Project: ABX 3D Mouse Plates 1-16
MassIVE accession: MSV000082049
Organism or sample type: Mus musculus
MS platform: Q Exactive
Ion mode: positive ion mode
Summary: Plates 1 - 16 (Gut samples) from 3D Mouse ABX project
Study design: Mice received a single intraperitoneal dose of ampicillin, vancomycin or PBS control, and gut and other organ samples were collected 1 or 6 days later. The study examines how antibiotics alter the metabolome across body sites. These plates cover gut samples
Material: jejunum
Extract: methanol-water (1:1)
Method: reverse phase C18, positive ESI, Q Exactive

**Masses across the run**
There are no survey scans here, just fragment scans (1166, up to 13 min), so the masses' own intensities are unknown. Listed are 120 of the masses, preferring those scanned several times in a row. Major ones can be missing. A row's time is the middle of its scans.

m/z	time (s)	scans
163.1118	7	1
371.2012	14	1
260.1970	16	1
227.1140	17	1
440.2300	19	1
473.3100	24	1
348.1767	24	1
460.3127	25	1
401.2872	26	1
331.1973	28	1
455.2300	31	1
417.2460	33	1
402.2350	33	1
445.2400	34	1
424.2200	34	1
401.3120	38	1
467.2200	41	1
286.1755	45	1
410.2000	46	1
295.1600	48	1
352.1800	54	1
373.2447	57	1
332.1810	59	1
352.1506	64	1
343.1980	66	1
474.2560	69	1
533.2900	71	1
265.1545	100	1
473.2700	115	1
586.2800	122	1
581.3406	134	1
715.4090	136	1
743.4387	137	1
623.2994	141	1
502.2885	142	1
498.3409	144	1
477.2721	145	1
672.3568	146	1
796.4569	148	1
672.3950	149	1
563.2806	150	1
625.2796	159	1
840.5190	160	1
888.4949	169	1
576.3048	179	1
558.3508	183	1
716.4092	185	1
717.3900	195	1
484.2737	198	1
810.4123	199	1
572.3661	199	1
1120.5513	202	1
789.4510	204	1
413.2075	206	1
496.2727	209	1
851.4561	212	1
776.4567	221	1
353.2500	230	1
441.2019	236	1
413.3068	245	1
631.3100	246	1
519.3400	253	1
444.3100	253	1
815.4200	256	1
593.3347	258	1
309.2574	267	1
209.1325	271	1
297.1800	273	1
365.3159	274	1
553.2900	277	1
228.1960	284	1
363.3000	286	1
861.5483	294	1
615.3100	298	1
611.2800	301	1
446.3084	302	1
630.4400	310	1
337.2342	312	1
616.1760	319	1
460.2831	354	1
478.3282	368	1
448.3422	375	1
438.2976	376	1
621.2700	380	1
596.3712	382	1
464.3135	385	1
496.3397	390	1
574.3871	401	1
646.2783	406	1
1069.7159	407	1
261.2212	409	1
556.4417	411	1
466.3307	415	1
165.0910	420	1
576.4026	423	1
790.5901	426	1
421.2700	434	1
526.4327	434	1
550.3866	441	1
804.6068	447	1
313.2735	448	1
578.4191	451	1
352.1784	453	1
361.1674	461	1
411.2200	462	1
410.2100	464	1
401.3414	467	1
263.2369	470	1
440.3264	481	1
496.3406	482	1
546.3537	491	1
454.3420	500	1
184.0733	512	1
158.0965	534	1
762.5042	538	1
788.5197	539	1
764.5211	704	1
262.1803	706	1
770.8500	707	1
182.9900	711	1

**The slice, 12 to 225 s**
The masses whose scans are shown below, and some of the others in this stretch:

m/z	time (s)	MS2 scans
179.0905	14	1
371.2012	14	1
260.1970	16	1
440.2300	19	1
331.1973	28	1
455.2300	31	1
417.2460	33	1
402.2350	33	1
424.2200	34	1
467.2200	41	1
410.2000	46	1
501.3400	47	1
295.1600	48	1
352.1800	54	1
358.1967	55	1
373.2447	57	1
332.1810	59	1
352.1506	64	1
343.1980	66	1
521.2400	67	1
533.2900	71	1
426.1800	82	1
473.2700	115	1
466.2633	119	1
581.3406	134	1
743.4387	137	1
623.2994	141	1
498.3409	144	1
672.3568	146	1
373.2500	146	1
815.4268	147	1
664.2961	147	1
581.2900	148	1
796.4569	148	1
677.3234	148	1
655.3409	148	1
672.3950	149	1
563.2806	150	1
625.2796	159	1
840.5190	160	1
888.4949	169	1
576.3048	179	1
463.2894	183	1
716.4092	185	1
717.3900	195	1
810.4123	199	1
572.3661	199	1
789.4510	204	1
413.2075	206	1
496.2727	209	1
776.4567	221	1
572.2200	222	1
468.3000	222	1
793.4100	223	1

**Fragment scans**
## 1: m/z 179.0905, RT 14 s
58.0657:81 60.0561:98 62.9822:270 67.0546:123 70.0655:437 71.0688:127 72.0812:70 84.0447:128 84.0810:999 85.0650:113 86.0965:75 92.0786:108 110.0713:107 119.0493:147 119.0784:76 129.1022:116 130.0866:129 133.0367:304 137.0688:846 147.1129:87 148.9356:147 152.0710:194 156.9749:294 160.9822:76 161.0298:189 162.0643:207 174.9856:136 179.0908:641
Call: Ion formula C6H12N4NaO+; adduct and structure open. Another ion of the same compound would help confirm this. Confidence 0.97.
Peak formulas, by exact mass:
  m/z 58.0657 C3H8N+ (C3H4N3NaO lost)
  m/z 70.0655 C4H8N+ (C2H4N3NaO lost)
  m/z 72.0812 C4H10N+ (C2H2N3NaO lost)
  m/z 84.0447 C4H6NO+ (C2H6N3Na lost)
  m/z 84.0810 C5H10N+ (CH2N3NaO lost)
  m/z 86.0965 C5H12N+ (CN3NaO lost)
  m/z 110.0713 C5H8N3+ (CH4NNaO lost)
  m/z 133.0367 C5H6N2NaO+ (CH6N2 lost)
  m/z 137.0688 C5H10N2NaO+ (CH2N2 lost)
  m/z 162.0643 C6H9N3NaO+ (NH3 lost)
  m/z 179.0908 C6H12N4NaO+ precursor

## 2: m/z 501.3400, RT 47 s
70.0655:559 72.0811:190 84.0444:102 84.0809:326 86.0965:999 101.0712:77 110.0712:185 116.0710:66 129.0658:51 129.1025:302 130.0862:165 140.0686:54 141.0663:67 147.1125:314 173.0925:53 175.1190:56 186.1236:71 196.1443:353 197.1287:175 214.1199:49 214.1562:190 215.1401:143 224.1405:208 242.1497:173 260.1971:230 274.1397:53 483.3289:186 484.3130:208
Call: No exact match. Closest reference: glutaminylleucyllysine, CC(C)CC(NC(=O)C(N)CCC(N)=O)C(=O)NC(CCCCN)C(=O)O ([M+H]+ 388.2554), shifted by +113.0841 (+C6H11NO). Ion C23H45N6O6+, neutral C23H44N6O6. Most simply a leucine or isoleucine residue added, position undetermined. The formula is firmer than the structure.
Peak formulas, by exact mass:
  m/z 70.0655 C4H8N+
  m/z 72.0811 C4H10N+
  m/z 84.0444 C4H6NO+
  m/z 84.0809 C5H10N+
  m/z 86.0965 C5H12N+
  m/z 101.0712 C4H9N2O+
  m/z 110.0712 C5H8N3+
  m/z 116.0710 C5H10NO2+
  m/z 129.0658 C5H9N2O2+
  m/z 130.0862 C6H12NO2+
  m/z 141.0663 C6H9N2O2+
  m/z 147.1125 C6H15N2O2+
  m/z 175.1190 C6H15N4O2+
  m/z 196.1443 C10H18N3O+
  m/z 197.1287 C10H17N2O2+
  m/z 215.1401 C10H19N2O3+
  m/z 242.1497 C11H20N3O3+
  m/z 260.1971 C12H26N3O3+
  m/z 483.3289 C23H43N6O5+ (H2O lost)
  m/z 484.3130 C23H42N5O6+ (NH3 lost)

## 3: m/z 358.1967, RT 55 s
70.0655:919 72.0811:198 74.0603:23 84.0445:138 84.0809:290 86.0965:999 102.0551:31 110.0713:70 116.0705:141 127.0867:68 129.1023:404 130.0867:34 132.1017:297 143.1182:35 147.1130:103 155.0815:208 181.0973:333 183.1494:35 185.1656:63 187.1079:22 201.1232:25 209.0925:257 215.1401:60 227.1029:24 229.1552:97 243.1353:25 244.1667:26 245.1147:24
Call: Likely formula C16H27N3O6 ([M+H]+, ion C16H28N3O6+). Confidence 0.96. Class: Carboxylic acids and derivatives.
Structure candidates for C16H27N3O6 [M+H]+, most likely first:
  12% Pro-Glu-Ile, CCC(C)C(NC(=O)C(CCC(=O)O)NC(=O)C1CCCN1)C(=O)O
  3% Glu-Ile-Pro, CCC(C)C(NC(=O)C(N)CCC(=O)O)C(=O)N1CCCC1C(=O)O
  85% other
Peak formulas, by exact mass:
  m/z 70.0655 C4H8N+
  m/z 72.0811 C4H10N+
  m/z 84.0445 C4H6NO+
  m/z 84.0809 C5H10N+
  m/z 86.0965 C5H12N+
  m/z 110.0713 C5H8N3+
  m/z 116.0705 C5H10NO2+
  m/z 127.0867 C6H11N2O+
  m/z 132.1017 C6H14NO2+
  m/z 147.1130 C6H15N2O2+
  m/z 155.0815 C7H11N2O2+
  m/z 181.0973 C9H13N2O2+ (C7H15NO4 lost)
  m/z 185.1656 C10H21N2O+ (C6H7NO5 lost)
  m/z 209.0925 C10H13N2O3+ (C6H15NO3 lost)
  m/z 215.1401 C10H19N2O3+ (C6H9NO3 lost)
  m/z 229.1552 C11H21N2O3+ (C5H7NO3 lost)

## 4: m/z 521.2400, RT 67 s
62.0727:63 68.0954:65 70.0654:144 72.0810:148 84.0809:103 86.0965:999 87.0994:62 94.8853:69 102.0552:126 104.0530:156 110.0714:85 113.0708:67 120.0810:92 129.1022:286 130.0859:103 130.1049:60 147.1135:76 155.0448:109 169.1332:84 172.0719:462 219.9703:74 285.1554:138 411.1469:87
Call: Likely formula C20H36N6O8S ([M+H]+, ion C20H37N6O8S+). Confidence 0.93.
Peak formulas, by exact mass:
  m/z 70.0654 C4H8N+
  m/z 72.0810 C4H10N+
  m/z 84.0809 C5H10N+
  m/z 86.0965 C5H12N+
  m/z 102.0552 C4H8NO2+
  m/z 104.0530 C4H10NS+
  m/z 110.0714 C5H8N3+
  m/z 113.0708 C5H9N2O+
  m/z 120.0810 C8H10N+
  m/z 130.0859 C6H12NO2+
  m/z 147.1135 C6H15N2O2+
  m/z 155.0448 C6H7N2O3+
  m/z 169.1332 C9H17N2O+
  m/z 172.0719 C6H10N3O3+

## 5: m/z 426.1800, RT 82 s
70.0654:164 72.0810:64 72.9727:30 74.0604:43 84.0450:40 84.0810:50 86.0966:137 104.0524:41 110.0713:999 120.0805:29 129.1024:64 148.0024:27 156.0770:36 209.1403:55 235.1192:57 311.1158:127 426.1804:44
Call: Likely formula C18H27N5O5S ([M+H]+, ion C18H28N5O5S+). Confidence 0.95.
Structure candidates for C18H27N5O5S [M+H]+, most likely first:
  22% CSCCC(NC(C)=O)C(=O)NC(Cc1cnc[nH]1)C(=O)N1CCCC1C(=O)O (in silico)
  78% other
Peak formulas, by exact mass:
  m/z 70.0654 C4H8N+
  m/z 72.0810 C4H10N+
  m/z 74.0604 C3H8NO+
  m/z 84.0810 C5H10N+
  m/z 86.0966 C5H12N+
  m/z 104.0524 C4H10NS+
  m/z 110.0713 C5H8N3+
  m/z 209.1403 C10H17N4O+
  m/z 235.1192 C11H15N4O2+ (C7H13NO3S lost)
  m/z 426.1804 C18H28N5O5S+ precursor

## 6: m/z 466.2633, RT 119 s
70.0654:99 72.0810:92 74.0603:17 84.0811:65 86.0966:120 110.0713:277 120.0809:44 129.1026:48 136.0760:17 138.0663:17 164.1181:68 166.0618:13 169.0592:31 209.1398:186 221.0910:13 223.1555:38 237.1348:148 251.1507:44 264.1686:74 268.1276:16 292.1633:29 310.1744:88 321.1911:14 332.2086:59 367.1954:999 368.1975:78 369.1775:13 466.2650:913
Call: Likely formula C20H37N5O6 ([M+Na]+, ion C20H37N5NaO6+). Confidence 0.95.
Peak formulas, by exact mass:
  m/z 70.0654 C4H8N+
  m/z 72.0810 C4H10N+
  m/z 84.0811 C5H10N+
  m/z 86.0966 C5H12N+
  m/z 110.0713 C5H8N3+
  m/z 120.0809 C8H10N+
  m/z 164.1181 C9H14N3+
  m/z 209.1398 C10H17N4O+
  m/z 237.1348 C11H17N4O2+
  m/z 251.1507 C12H19N4O2+
  m/z 264.1686 C12H23N3NaO2+
  m/z 310.1744 C13H25N3NaO4+ (C7H12N2O2 lost)
  m/z 332.2086 C17H26N5O2+
  m/z 367.1954 C15H28N4NaO5+ (C5H9NO lost)
  m/z 466.2650 C20H37N5NaO6+ precursor

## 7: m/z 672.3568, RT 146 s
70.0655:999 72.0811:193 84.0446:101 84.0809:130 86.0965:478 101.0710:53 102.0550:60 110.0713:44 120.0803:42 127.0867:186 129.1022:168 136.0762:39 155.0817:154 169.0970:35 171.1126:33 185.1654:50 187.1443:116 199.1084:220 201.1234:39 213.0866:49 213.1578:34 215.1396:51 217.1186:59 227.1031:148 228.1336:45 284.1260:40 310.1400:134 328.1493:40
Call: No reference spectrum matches. Formula: undetermined. Small ions: 155.0817 C7H11N2O2+, 127.0867 C6H11N2O+, 102.0550 C4H8NO2+, 101.0710 C4H9N2O+, 86.0965 C5H12N+, 84.0809 C5H10N+, 84.0446 C4H6NO+, 72.0811 C4H10N+, 70.0655 C4H8N+. Often a marker: 86.0965 (leucine or isoleucine immonium), 70.0655 (proline immonium); isomers are possible.

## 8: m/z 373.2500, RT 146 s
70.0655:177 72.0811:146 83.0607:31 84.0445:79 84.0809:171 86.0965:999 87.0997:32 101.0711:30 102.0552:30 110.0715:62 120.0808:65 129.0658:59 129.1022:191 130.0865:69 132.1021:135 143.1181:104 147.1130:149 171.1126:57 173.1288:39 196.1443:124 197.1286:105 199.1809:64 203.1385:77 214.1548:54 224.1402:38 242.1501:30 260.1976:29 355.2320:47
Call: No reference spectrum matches. Formula: undetermined. Small ions: 147.1130 C6H15N2O2+, 143.1181 C7H15N2O+, 132.1021 C6H14NO2+, 130.0865 C6H12NO2+, 129.0658 C5H9N2O2+, 120.0808 C8H10N+, 110.0715 C5H8N3+, 86.0965 C5H12N+, 84.0809 C5H10N+, 84.0445 C4H6NO+, 72.0811 C4H10N+, 70.0655 C4H8N+. Often a marker: 86.0965 (leucine or isoleucine immonium), 84.0809 (lysine or pipecolate immonium), 70.0655 (proline immonium); isomers are possible.

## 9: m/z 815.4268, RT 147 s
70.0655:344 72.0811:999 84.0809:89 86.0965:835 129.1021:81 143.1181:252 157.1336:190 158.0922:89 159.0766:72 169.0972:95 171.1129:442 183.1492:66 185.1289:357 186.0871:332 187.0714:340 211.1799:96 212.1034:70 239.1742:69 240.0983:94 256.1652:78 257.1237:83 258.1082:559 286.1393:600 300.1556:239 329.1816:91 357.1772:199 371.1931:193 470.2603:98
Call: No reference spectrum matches. Formula: undetermined. Small ions: 171.1129 C8H15N2O2+, 169.0972 C8H13N2O2+, 159.0766 C6H11N2O3+, 158.0922 C6H12N3O2+, 157.1336 C8H17N2O+, 143.1181 C7H15N2O+, 86.0965 C5H12N+, 84.0809 C5H10N+, 72.0811 C4H10N+, 70.0655 C4H8N+. Often a marker: 86.0965 (leucine or isoleucine immonium), 70.0655 (proline immonium); isomers are possible.

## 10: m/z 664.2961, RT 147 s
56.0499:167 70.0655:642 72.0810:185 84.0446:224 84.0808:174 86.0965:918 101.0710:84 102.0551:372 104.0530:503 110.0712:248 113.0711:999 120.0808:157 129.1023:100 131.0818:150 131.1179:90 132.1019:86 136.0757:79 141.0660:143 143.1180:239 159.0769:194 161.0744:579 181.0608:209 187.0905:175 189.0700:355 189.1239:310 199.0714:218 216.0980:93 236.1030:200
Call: Likely formula C26H45N7O11S ([M+H]+, ion C26H46N7O11S+). Confidence 0.90.
Peak formulas, by exact mass:
  m/z 56.0499 C3H6N+
  m/z 70.0655 C4H8N+
  m/z 72.0810 C4H10N+
  m/z 84.0446 C4H6NO+
  m/z 84.0808 C5H10N+
  m/z 86.0965 C5H12N+
  m/z 101.0710 C4H9N2O+
  m/z 102.0551 C4H8NO2+
  m/z 104.0530 C4H10NS+
  m/z 110.0712 C5H8N3+
  m/z 113.0711 C5H9N2O+
  m/z 120.0808 C8H10N+
  m/z 131.0818 C5H11N2O2+
  m/z 131.1179 C6H15N2O+
  m/z 132.1019 C6H14NO2+
  m/z 136.0757 C8H10NO+
  m/z 141.0660 C6H9N2O2+
  m/z 143.1180 C7H15N2O+
  m/z 159.0769 C6H11N2O3+
  m/z 161.0744 C6H13N2OS+
  m/z 181.0608 C8H9N2O3+
  m/z 187.0905 C8H15N2OS+
  m/z 189.1239 C8H17N2O3+
  m/z 199.0714 C8H11N2O4+
  m/z 216.0980 C8H14N3O4+
  m/z 236.1030 C11H14N3O3+

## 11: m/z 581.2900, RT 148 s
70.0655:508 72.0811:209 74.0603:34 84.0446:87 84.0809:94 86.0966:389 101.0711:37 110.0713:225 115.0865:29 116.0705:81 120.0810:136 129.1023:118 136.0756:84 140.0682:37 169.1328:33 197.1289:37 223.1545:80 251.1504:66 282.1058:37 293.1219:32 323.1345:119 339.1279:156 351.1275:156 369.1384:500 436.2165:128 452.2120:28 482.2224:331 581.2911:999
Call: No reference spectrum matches. Tentative formulas, best first: C24H42N6NaO9+ 0.17. Small ions: 136.0756 C8H10NO+, 120.0810 C8H10N+, 116.0705 C5H10NO2+, 115.0865 C5H11N2O+, 110.0713 C5H8N3+, 101.0711 C4H9N2O+, 86.0966 C5H12N+, 84.0809 C5H10N+, 84.0446 C4H6NO+, 74.0603 C3H8NO+, 72.0811 C4H10N+, 70.0655 C4H8N+. Often a marker: 136.0756 (tyrosine immonium), 120.0810 (phenylalanine immonium), 110.0713 (histidine immonium); isomers are possible.

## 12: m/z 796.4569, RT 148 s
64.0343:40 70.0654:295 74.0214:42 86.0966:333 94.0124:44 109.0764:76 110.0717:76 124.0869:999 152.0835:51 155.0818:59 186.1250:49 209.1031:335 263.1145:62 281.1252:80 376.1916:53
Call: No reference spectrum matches. Formula: undetermined. Small ions: 155.0818 C7H11N2O2+, 124.0869 C6H10N3+, 110.0717 C5H8N3+, 109.0764 C6H9N2+, 86.0966 C5H12N+, 70.0654 C4H8N+. Often a marker: 86.0966 (leucine or isoleucine immonium), 70.0654 (proline immonium); isomers are possible.

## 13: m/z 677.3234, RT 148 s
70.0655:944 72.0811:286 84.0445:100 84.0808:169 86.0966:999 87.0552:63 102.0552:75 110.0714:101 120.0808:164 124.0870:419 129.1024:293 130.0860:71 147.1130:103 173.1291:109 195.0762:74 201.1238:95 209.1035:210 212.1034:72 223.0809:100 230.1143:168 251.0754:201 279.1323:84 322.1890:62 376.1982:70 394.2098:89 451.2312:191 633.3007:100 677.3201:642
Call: Ion formula probably C28H46N8NaO10+. Another ion of the same compound would help confirm this. Confidence 0.73.
Peak formulas, by exact mass:
  m/z 70.0655 C4H8N+
  m/z 72.0811 C4H10N+
  m/z 84.0445 C4H6NO+
  m/z 84.0808 C5H10N+
  m/z 86.0966 C5H12N+
  m/z 87.0552 C3H7N2O+
  m/z 102.0552 C4H8NO2+
  m/z 110.0714 C5H8N3+
  m/z 120.0808 C8H10N+
  m/z 124.0870 C6H10N3+
  m/z 130.0860 C6H12NO2+
  m/z 147.1130 C6H15N2O2+
  m/z 173.1291 C8H17N2O2+
  m/z 195.0762 C9H11N2O3+
  m/z 201.1238 C9H17N2O3+
  m/z 209.1035 C9H13N4O2+
  m/z 212.1034 C9H14N3O3+
  m/z 322.1890 C18H25N3NaO+
  m/z 677.3201 C28H46N8NaO10+ precursor

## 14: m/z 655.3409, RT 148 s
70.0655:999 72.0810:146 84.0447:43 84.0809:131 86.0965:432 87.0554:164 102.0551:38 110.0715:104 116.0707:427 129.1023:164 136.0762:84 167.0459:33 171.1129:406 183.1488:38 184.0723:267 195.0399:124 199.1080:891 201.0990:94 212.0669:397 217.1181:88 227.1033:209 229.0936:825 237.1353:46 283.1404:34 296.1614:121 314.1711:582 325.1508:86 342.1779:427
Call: Ion formula probably C28H47N8O10+. Confidence 0.75. Class: Polypeptides.
Peak formulas, by exact mass:
  m/z 70.0655 C4H8N+
  m/z 72.0810 C4H10N+
  m/z 84.0447 C4H6NO+
  m/z 84.0809 C5H10N+
  m/z 86.0965 C5H12N+
  m/z 87.0554 C3H7N2O+
  m/z 110.0715 C5H8N3+
  m/z 116.0707 C5H10NO2+
  m/z 136.0762 C8H10NO+
  m/z 171.1129 C8H15N2O2+
  m/z 195.0399 C8H7N2O4+
  m/z 199.1080 C9H15N2O3+
  m/z 201.0990 C7H13N4O3+
  m/z 212.0669 C8H10N3O4+
  m/z 217.1181 C9H17N2O4+
  m/z 229.0936 C8H13N4O4+
  m/z 237.1353 C11H17N4O2+
  m/z 314.1711 C14H24N3O5+
  m/z 342.1779 C14H24N5O5+

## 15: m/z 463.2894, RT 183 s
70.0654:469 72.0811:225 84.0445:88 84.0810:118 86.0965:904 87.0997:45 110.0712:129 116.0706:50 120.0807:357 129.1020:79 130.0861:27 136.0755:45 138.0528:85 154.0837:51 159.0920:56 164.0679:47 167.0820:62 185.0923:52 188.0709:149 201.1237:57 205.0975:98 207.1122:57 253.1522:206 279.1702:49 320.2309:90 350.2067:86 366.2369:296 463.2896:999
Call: Likely formula C22H40N4O5 ([M+Na]+, ion C22H40N4NaO5+). Confidence 0.95.
Peak formulas, by exact mass:
  m/z 70.0654 C4H8N+
  m/z 72.0811 C4H10N+
  m/z 84.0445 C4H6NO+
  m/z 84.0810 C5H10N+
  m/z 86.0965 C5H12N+
  m/z 110.0712 C5H8N3+
  m/z 116.0706 C5H10NO2+
  m/z 120.0807 C8H10N+
  m/z 136.0755 C8H10NO+
  m/z 138.0528 C5H9NNaO2+
  m/z 154.0837 C6H13NNaO2+
  m/z 159.0920 C10H11N2+
  m/z 164.0679 C7H11NNaO2+
  m/z 167.0820 C8H11N2O2+
  m/z 185.0923 C8H13N2O3+
  m/z 188.0709 C11H10NO2+
  m/z 201.1237 C9H17N2O3+
  m/z 205.0975 C11H13N2O2+
  m/z 207.1122 C11H15N2O2+
  m/z 253.1522 C11H22N2NaO3+
  m/z 279.1702 C15H23N2O3+ (C7H17N2NaO2 lost)
  m/z 320.2309 C16H31N3NaO2+ (C6H9NO3 lost)
  m/z 366.2369 C17H33N3NaO4+ (C5H7NO lost)
  m/z 463.2896 C22H40N4NaO5+ precursor

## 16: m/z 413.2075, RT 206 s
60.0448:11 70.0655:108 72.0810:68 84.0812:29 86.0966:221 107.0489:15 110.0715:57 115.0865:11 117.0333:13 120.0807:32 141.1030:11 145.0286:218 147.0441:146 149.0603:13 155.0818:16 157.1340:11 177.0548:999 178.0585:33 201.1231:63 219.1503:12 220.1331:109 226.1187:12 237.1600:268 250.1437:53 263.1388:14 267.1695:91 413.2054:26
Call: Likely formula C23H28N2O5 ([M+H]+, ion C23H29N2O5+). Confidence 0.88. Class: Cinnamic acids and derivatives.
Structure candidates for C23H28N2O5 [M+H]+, most likely first:
  16% COc1cc(C=CC(=O)NCCCCNC(=O)CCc2ccc(O)cc2)ccc1O (in silico)
  4% COc1cc(C=CC(=O)N(CCCCN)C(=O)CCc2ccc(O)cc2)ccc1O (in silico)
  80% other
Peak formulas, by exact mass:
  m/z 70.0655 C4H8N+
  m/z 72.0810 C4H10N+
  m/z 86.0966 C5H12N+
  m/z 145.0286 C9H5O2+
  m/z 147.0441 C9H7O2+
  m/z 177.0548 C10H9O3+
  m/z 201.1231 C9H17N2O3+
  m/z 220.1331 C13H18NO2+ (C10H11NO3 lost)
  m/z 237.1600 C13H21N2O2+ (C10H8O3 lost)
  m/z 250.1437 C14H20NO3+ (C9H9NO2 lost)
  m/z 267.1695 C14H23N2O3+ (C9H6O2 lost)
  m/z 413.2054 C23H29N2O5+ precursor

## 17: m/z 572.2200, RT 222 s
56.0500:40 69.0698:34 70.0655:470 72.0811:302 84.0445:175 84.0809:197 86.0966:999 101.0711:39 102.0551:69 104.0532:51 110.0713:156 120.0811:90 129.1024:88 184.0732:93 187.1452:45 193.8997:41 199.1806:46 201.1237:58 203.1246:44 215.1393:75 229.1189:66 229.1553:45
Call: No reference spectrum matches. Tentative formulas, best first: C23H34N5O12+ 0.17. Small ions: 120.0811 C8H10N+, 110.0713 C5H8N3+, 102.0551 C4H8NO2+, 86.0966 C5H12N+, 84.0809 C5H10N+, 84.0445 C4H6NO+, 72.0811 C4H10N+, 70.0655 C4H8N+. Often a marker: 110.0713 (histidine immonium), 84.0809 (lysine or pipecolate immonium), 84.0445 (glutamate or glutamine fragment); isomers are possible.

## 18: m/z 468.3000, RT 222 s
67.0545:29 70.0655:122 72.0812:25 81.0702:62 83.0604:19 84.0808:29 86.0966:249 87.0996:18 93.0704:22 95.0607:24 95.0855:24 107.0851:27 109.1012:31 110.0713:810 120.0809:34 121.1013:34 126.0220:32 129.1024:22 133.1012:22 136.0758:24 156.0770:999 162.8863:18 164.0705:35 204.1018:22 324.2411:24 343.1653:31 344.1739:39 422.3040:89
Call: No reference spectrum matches. Tentative formulas, best first: C23H42N5O3S+ 0.12. Small ions: 156.0770 C6H10N3O2+, 110.0713 C5H8N3+, 86.0966 C5H12N+, 81.0702 C6H9+, 70.0655 C4H8N+. Often a marker: 110.0713 (histidine immonium), 86.0966 (leucine or isoleucine immonium); isomers are possible.

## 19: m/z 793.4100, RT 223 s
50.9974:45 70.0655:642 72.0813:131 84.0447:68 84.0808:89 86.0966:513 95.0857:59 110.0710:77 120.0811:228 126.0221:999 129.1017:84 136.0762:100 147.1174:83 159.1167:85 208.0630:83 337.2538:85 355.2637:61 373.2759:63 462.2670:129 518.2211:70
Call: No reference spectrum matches. Formula: undetermined. Small ions: 159.1167 C12H15+, 147.1174 C11H15+, 136.0762 C8H10NO+, 120.0811 C8H10N+, 110.0710 C5H8N3+, 95.0857 C7H11+, 86.0966 C5H12N+, 84.0808 C5H10N+, 84.0447 C4H6NO+, 72.0813 C4H10N+, 70.0655 C4H8N+. Often a marker: 120.0811 (phenylalanine immonium), 86.0966 (leucine or isoleucine immonium), 70.0655 (proline immonium); isomers are possible.

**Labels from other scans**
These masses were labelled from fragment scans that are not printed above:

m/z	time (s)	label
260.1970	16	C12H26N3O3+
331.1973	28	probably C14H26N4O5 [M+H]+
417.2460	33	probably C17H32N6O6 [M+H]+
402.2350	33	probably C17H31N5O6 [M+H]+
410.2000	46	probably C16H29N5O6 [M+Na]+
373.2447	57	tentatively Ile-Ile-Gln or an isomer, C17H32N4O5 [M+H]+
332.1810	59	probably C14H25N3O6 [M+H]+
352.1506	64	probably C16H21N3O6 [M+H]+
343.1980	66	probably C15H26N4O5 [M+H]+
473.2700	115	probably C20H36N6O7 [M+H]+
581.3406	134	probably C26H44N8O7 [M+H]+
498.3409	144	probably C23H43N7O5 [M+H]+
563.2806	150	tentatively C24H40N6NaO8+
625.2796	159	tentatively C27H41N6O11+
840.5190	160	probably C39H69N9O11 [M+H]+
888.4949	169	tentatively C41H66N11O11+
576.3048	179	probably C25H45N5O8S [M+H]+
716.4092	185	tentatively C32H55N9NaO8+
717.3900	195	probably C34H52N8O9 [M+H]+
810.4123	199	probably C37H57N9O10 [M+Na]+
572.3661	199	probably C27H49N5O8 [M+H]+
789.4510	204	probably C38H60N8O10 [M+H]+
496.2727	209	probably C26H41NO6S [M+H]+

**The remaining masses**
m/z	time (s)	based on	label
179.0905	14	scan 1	probably C6H12N4NaO+
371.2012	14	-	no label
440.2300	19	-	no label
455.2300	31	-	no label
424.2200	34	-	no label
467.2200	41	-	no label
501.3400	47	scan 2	probably C23H44N6O6 [M+H]+
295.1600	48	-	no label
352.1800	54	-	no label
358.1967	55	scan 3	probably C16H27N3O6 [M+H]+
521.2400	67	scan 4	probably C20H36N6O8S [M+H]+
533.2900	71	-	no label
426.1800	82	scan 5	probably C18H27N5O5S [M+H]+
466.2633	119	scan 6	probably C20H37N5O6 [M+Na]+
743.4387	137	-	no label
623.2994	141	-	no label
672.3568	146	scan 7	no label
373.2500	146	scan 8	no label
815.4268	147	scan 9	no label
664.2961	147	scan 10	probably C26H45N7O11S [M+H]+
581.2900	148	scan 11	no label
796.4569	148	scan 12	no label
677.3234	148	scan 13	tentatively C28H46N8NaO10+
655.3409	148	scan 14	tentatively C28H47N8O10+
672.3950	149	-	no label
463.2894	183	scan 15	probably C22H40N4O5 [M+Na]+
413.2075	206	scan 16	probably C23H28N2O5 [M+H]+
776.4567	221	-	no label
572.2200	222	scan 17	no label
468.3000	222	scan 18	no label
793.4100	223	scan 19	no label